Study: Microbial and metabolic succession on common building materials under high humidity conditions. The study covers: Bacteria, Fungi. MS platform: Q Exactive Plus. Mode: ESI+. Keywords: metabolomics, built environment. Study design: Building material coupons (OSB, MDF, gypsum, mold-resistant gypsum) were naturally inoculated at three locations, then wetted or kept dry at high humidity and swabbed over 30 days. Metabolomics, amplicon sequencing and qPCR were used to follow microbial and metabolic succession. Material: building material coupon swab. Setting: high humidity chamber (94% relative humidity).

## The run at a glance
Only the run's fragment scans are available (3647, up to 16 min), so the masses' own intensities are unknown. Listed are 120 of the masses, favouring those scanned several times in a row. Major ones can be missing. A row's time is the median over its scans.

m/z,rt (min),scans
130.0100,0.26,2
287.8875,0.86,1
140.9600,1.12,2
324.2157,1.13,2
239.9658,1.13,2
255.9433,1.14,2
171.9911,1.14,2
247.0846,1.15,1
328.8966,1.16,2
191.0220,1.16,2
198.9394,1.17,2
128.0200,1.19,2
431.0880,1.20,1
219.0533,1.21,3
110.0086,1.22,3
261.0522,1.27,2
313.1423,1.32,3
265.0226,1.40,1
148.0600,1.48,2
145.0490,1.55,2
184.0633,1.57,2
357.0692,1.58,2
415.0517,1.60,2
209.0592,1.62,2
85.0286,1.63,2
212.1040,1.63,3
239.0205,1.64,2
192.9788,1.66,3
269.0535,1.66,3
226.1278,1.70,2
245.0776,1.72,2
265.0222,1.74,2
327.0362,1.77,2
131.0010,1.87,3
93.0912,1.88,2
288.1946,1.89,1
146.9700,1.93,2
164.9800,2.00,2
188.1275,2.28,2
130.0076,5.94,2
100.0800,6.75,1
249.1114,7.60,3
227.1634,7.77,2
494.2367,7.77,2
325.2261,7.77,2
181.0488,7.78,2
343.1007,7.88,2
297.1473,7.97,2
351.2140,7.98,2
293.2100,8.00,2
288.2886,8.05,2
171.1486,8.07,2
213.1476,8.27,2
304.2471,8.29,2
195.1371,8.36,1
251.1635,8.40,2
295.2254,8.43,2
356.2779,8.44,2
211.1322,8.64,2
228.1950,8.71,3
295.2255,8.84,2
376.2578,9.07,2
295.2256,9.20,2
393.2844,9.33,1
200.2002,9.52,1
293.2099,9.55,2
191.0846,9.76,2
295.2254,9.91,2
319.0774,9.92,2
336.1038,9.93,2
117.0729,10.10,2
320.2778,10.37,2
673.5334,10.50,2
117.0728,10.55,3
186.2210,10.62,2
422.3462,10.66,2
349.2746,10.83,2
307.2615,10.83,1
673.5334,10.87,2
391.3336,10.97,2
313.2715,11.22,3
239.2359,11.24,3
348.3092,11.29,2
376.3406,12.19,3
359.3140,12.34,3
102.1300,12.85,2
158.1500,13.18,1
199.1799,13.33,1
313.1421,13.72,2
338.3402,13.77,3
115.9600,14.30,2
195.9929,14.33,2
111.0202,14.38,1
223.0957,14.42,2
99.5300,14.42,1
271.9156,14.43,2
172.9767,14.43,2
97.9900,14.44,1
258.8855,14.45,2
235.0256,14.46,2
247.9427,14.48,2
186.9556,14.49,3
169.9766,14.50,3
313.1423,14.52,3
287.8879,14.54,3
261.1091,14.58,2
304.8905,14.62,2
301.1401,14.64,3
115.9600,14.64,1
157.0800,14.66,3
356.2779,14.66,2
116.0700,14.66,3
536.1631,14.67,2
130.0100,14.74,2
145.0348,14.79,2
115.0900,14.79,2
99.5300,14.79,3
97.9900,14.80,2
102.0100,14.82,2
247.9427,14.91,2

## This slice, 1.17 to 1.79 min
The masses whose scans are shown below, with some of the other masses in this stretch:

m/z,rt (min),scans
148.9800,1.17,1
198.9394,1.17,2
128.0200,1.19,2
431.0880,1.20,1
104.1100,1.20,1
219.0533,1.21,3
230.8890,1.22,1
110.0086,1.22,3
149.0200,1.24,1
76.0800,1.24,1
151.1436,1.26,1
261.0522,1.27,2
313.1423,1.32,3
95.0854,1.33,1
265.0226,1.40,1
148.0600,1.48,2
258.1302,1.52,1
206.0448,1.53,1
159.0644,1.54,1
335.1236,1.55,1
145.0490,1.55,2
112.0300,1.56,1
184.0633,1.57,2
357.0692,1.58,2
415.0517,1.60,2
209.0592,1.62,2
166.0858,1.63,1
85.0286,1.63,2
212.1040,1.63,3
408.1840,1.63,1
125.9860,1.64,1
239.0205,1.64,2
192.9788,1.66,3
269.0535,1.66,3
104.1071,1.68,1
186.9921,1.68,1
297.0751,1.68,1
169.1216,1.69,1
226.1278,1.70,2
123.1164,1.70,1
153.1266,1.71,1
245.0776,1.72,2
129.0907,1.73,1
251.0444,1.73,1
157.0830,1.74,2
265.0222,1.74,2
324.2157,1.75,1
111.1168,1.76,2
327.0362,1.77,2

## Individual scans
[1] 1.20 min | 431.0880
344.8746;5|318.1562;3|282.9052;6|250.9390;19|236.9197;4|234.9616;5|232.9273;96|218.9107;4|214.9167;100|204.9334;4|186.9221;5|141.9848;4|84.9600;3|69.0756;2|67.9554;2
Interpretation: Likely inorganic or metal-containing ion.

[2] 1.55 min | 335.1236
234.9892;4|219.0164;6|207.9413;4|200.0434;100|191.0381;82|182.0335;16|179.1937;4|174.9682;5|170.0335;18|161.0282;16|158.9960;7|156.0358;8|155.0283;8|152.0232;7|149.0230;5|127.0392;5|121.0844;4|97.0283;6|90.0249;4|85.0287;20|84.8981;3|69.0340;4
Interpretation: [M+Na]+ of C19H20O4; probably Benzyl butyl phthalate, CCCCOC(=O)c1ccccc1C(=O)OCc1ccccc1 or a near isomer. Likely class: Benzene and substituted derivatives. This ion alone may not settle the call.
Peak assignments: 85.0287 C4H5O2+ | 97.0283 C5H5O2+ | 127.0392 C6H7O3+ | 149.0230 C8H5O3+ | 170.0335 C9H7NaO2+• | 182.0335 C10H7NaO2+• | 200.0434 C10H9NaO3+•

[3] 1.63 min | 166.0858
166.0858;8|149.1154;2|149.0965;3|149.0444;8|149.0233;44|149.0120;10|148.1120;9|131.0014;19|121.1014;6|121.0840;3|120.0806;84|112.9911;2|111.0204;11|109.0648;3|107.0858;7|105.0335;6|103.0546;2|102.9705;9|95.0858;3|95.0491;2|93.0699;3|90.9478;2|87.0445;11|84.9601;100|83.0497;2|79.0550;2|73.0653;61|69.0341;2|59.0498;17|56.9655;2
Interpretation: Likely Phenylalanine, NC(Cc1ccccc1)C(=O)O (C9H11NO2, [M+H]+). Some main peaks are unassigned, so the spectrum may be mixed.

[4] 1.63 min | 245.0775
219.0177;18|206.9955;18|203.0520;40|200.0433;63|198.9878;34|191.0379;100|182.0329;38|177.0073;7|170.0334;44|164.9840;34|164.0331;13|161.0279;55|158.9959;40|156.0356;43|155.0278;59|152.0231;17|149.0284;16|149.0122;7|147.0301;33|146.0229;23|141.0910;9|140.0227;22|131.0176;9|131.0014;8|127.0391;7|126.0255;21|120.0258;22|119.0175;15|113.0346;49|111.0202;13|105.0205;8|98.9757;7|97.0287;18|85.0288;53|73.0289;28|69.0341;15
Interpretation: Ion formula probably C12H14NaO4+. This scan alone may not settle the call. Some main peaks are unassigned, so the spectrum may be mixed.

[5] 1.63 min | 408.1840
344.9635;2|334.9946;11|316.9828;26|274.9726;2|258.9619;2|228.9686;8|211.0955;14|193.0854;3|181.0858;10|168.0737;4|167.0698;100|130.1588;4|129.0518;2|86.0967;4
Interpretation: Tentatively COc1cc(CC(O)CO)cc(OC)c1OC1OC(CO)C(O)C(O)C1O or a related isomer (C17H26O10, [M+NH4]+).
Chance of each structure for C17H26O10 [M+NH4]+: COc1cc(CC(O)CO)cc(OC)c1OC1OC(CO)C(O)C(O)C1O 0.50 | Todatriol glucoside, COc1cc(CC(O)COC2OC(CO)C(O)C(O)C2O)cc(O)c1OC 0.10 | COc1cc(CC(O)COC2OC(CO)C(O)C(O)C2O)cc(OC)c1O 0.06 | none of these 0.34
Peak assignments: 167.0698 C9H11O3+ | 181.0858 C10H13O3+ | 211.0955 C11H15O4+

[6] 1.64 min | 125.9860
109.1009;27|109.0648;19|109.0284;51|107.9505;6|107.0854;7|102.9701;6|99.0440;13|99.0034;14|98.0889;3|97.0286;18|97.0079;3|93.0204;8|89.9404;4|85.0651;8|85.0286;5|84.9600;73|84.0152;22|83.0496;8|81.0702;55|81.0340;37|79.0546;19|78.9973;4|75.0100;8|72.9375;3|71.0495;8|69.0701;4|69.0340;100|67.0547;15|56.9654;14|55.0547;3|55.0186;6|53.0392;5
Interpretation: Not annotated.

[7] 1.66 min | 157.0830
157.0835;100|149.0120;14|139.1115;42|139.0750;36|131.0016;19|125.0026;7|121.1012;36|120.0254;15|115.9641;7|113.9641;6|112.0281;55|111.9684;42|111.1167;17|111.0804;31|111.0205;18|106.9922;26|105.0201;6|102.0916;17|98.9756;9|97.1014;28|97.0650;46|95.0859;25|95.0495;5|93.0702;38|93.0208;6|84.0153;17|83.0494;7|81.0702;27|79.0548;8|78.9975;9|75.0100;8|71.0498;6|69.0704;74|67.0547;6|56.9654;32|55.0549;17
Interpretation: Ion formula probably C6H14NaO3+. This scan alone may not settle the call. Some main peaks are unassigned, so the spectrum may be mixed.

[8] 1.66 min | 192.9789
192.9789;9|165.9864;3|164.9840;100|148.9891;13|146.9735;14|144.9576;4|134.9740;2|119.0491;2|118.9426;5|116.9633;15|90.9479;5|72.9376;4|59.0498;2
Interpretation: Likely inorganic or metal-containing ion.

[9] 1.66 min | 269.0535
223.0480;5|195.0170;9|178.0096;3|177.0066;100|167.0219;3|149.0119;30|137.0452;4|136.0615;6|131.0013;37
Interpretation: Likely metal adduct ion.

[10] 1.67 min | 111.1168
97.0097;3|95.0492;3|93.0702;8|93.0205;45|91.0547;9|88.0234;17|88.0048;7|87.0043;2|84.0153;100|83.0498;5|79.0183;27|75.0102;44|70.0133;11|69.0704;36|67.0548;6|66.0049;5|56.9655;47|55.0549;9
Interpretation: Ion formula probably C8H15+. This scan alone may not settle the call. Some main peaks are unassigned, so the spectrum may be mixed.

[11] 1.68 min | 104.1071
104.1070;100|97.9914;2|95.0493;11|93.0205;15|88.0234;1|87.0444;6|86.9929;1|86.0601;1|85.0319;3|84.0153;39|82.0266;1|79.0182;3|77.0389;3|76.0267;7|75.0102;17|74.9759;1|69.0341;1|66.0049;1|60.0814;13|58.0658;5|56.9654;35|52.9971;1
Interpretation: Ion formula probably C5H14NO+. Some main peaks are unassigned, so the spectrum may be mixed.

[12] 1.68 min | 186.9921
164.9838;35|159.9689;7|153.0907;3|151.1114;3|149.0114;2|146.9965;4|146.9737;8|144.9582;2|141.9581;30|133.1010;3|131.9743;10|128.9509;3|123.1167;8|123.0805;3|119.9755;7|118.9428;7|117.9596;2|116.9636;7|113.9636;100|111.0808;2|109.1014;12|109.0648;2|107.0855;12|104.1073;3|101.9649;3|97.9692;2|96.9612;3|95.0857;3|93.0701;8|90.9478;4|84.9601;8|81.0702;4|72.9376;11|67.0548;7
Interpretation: Likely inorganic or metal-containing ion.

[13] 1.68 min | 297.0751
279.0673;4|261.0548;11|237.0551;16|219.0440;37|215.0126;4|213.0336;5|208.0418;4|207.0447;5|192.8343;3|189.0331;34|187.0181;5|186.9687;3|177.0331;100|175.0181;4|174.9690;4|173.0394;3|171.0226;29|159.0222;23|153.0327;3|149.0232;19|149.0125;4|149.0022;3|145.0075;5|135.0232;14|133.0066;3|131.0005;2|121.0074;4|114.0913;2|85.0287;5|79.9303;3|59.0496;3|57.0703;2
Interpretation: Likely metal adduct ion.

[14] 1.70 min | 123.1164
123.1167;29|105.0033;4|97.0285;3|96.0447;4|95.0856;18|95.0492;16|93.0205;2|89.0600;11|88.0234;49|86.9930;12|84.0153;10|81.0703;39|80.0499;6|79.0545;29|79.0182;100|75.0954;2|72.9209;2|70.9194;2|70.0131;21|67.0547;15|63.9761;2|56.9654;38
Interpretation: Ion formula probably C9H15+. Some main peaks are unassigned, so the spectrum may be mixed.

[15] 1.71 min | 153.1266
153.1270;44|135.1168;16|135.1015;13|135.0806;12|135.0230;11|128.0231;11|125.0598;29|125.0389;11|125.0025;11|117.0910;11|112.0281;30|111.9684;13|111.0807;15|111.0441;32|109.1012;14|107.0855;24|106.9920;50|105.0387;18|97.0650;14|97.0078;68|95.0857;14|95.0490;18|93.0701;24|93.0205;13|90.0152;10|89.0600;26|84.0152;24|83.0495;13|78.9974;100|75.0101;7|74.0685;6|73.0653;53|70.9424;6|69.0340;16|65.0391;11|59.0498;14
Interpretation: Likely formula C10H16O ([M+H]+, ion C10H17O+). Some main peaks are unassigned, so the spectrum may be mixed.

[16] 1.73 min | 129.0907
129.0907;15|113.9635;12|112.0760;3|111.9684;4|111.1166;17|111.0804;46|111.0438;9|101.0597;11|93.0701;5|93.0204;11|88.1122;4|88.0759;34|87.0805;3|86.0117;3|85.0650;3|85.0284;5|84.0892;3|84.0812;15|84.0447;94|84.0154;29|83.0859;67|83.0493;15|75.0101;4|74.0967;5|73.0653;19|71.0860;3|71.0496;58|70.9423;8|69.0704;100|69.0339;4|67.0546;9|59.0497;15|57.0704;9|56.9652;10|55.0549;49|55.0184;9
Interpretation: Neutral losses: H2O to 111.0804, CH2O2 to 83.0859, C2H6O to 83.0493, C2H4O2 to 69.0704. By mass alone: 111.0804 C7H11O+, 101.0597 C5H9O2+, 88.0759 C4H10NO+, 84.0812 C5H10N+, 84.0447 C4H6NO+, 83.0859 C6H11+, 83.0493 C5H7O+, 73.0653 C4H9O+, 71.0496 C4H7O+, 69.0704 C5H9+, 67.0546 C5H7+, 59.0497 C3H7O+, 57.0704 C4H9+, 55.0549 C4H7+, 55.0184 C3H3O+.

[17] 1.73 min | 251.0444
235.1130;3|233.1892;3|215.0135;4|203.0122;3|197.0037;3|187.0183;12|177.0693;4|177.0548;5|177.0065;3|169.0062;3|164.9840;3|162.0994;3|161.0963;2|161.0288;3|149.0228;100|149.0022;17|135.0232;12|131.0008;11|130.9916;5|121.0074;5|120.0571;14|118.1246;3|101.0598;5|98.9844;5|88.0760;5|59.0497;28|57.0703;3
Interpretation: By mass alone: 88.0760 C4H10NO+, 59.0497 C3H7O+.

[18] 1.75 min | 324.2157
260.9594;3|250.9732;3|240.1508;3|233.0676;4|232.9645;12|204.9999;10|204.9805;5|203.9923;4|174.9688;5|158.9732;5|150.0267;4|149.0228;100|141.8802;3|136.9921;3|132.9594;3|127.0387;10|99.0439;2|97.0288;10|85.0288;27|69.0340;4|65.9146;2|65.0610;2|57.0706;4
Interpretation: The ion is C18H30NO4+. Likely class: Benzene and substituted derivatives. This scan alone may not settle the call.
Chance of each structure for C18H26O4 [M+NH4]+: Dipentyl phthalate, CCCCCOC(=O)c1ccccc1C(=O)OCCCCC 0.28 | Monoisodecyl phthalate, CC(C)CCCCCCCOC(=O)c1ccccc1C(=O)O 0.04 | CC(C)CCCOC(=O)c1ccccc1C(=O)OCC(C)C 0.03 | none of these 0.65
Peak assignments: 57.0706 C4H9+ | 69.0340 C4H5O+ | 85.0288 C4H5O2+ | 97.0288 C5H5O2+ | 127.0387 C6H7O3+ | 149.0228 C8H5O3+

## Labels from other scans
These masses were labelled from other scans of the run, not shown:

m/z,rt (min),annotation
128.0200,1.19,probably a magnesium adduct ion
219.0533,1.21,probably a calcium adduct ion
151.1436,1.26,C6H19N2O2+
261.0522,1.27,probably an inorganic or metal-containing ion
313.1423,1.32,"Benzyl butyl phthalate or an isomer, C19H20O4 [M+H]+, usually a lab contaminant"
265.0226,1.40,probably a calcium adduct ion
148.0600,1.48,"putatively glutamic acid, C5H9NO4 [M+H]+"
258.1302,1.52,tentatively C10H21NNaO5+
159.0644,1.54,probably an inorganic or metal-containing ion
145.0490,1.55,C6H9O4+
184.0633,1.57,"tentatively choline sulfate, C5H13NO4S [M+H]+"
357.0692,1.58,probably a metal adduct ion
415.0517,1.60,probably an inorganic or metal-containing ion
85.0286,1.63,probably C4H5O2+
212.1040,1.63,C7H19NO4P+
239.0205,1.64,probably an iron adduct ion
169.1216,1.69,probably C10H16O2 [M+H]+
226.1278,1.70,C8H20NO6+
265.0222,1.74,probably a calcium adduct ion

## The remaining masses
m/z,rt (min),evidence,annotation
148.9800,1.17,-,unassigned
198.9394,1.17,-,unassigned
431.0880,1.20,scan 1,probably an inorganic or metal-containing ion
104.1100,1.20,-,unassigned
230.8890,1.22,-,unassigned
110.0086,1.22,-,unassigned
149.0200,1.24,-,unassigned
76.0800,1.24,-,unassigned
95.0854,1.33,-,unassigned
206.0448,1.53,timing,probably [M+Na]+ of the molecule that gives 184.0633 (tentatively choline sulfate)
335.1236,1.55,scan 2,"likely Benzyl butyl phthalate or an isomer, C19H20O4 [M+Na]+, usually a lab contaminant"
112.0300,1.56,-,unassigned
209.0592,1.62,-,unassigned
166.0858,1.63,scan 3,"likely Phenylalanine, C9H11NO2 [M+H]+ (the spectrum may be mixed)"
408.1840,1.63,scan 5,"tentatively COc1cc(CC(O)CO)cc(OC)c1OC1OC(CO)C(O)C(O)C1O or an isomer, C17H26O10 [M+NH4]+"
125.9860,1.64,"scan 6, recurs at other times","unassigned (perhaps background, or a peak's tail)"
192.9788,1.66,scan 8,probably an inorganic or metal-containing ion
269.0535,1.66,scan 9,probably a metal adduct ion
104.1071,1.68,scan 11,tentatively C5H14NO+ (the spectrum may be mixed)
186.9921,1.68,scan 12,probably an inorganic or metal-containing ion
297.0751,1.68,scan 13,probably a metal adduct ion
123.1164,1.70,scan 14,tentatively C9H15+ (the spectrum may be mixed)
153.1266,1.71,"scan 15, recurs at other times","probably C10H16O [M+H]+ (the spectrum may be mixed) (perhaps background, or a peak's tail)"
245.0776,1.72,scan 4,tentatively C12H14NaO4+ (the spectrum may be mixed)
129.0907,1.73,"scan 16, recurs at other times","unassigned (perhaps background, or a peak's tail)"
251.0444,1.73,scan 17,unassigned
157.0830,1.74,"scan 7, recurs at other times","tentatively C6H14NaO3+ (the spectrum may be mixed) (perhaps background, or a peak's tail)"
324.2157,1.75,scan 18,probably C18H30NO4+
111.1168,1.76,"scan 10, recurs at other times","tentatively C8H15+ (the spectrum may be mixed) (perhaps background, or a peak's tail)"
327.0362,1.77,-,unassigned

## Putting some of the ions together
- At 1.57 min, 2 masses probably come from one molecule, tentatively choline sulfate (C5H13NO4S): 184.0633 [M+H]+ and 206.0448 [M+Na]+.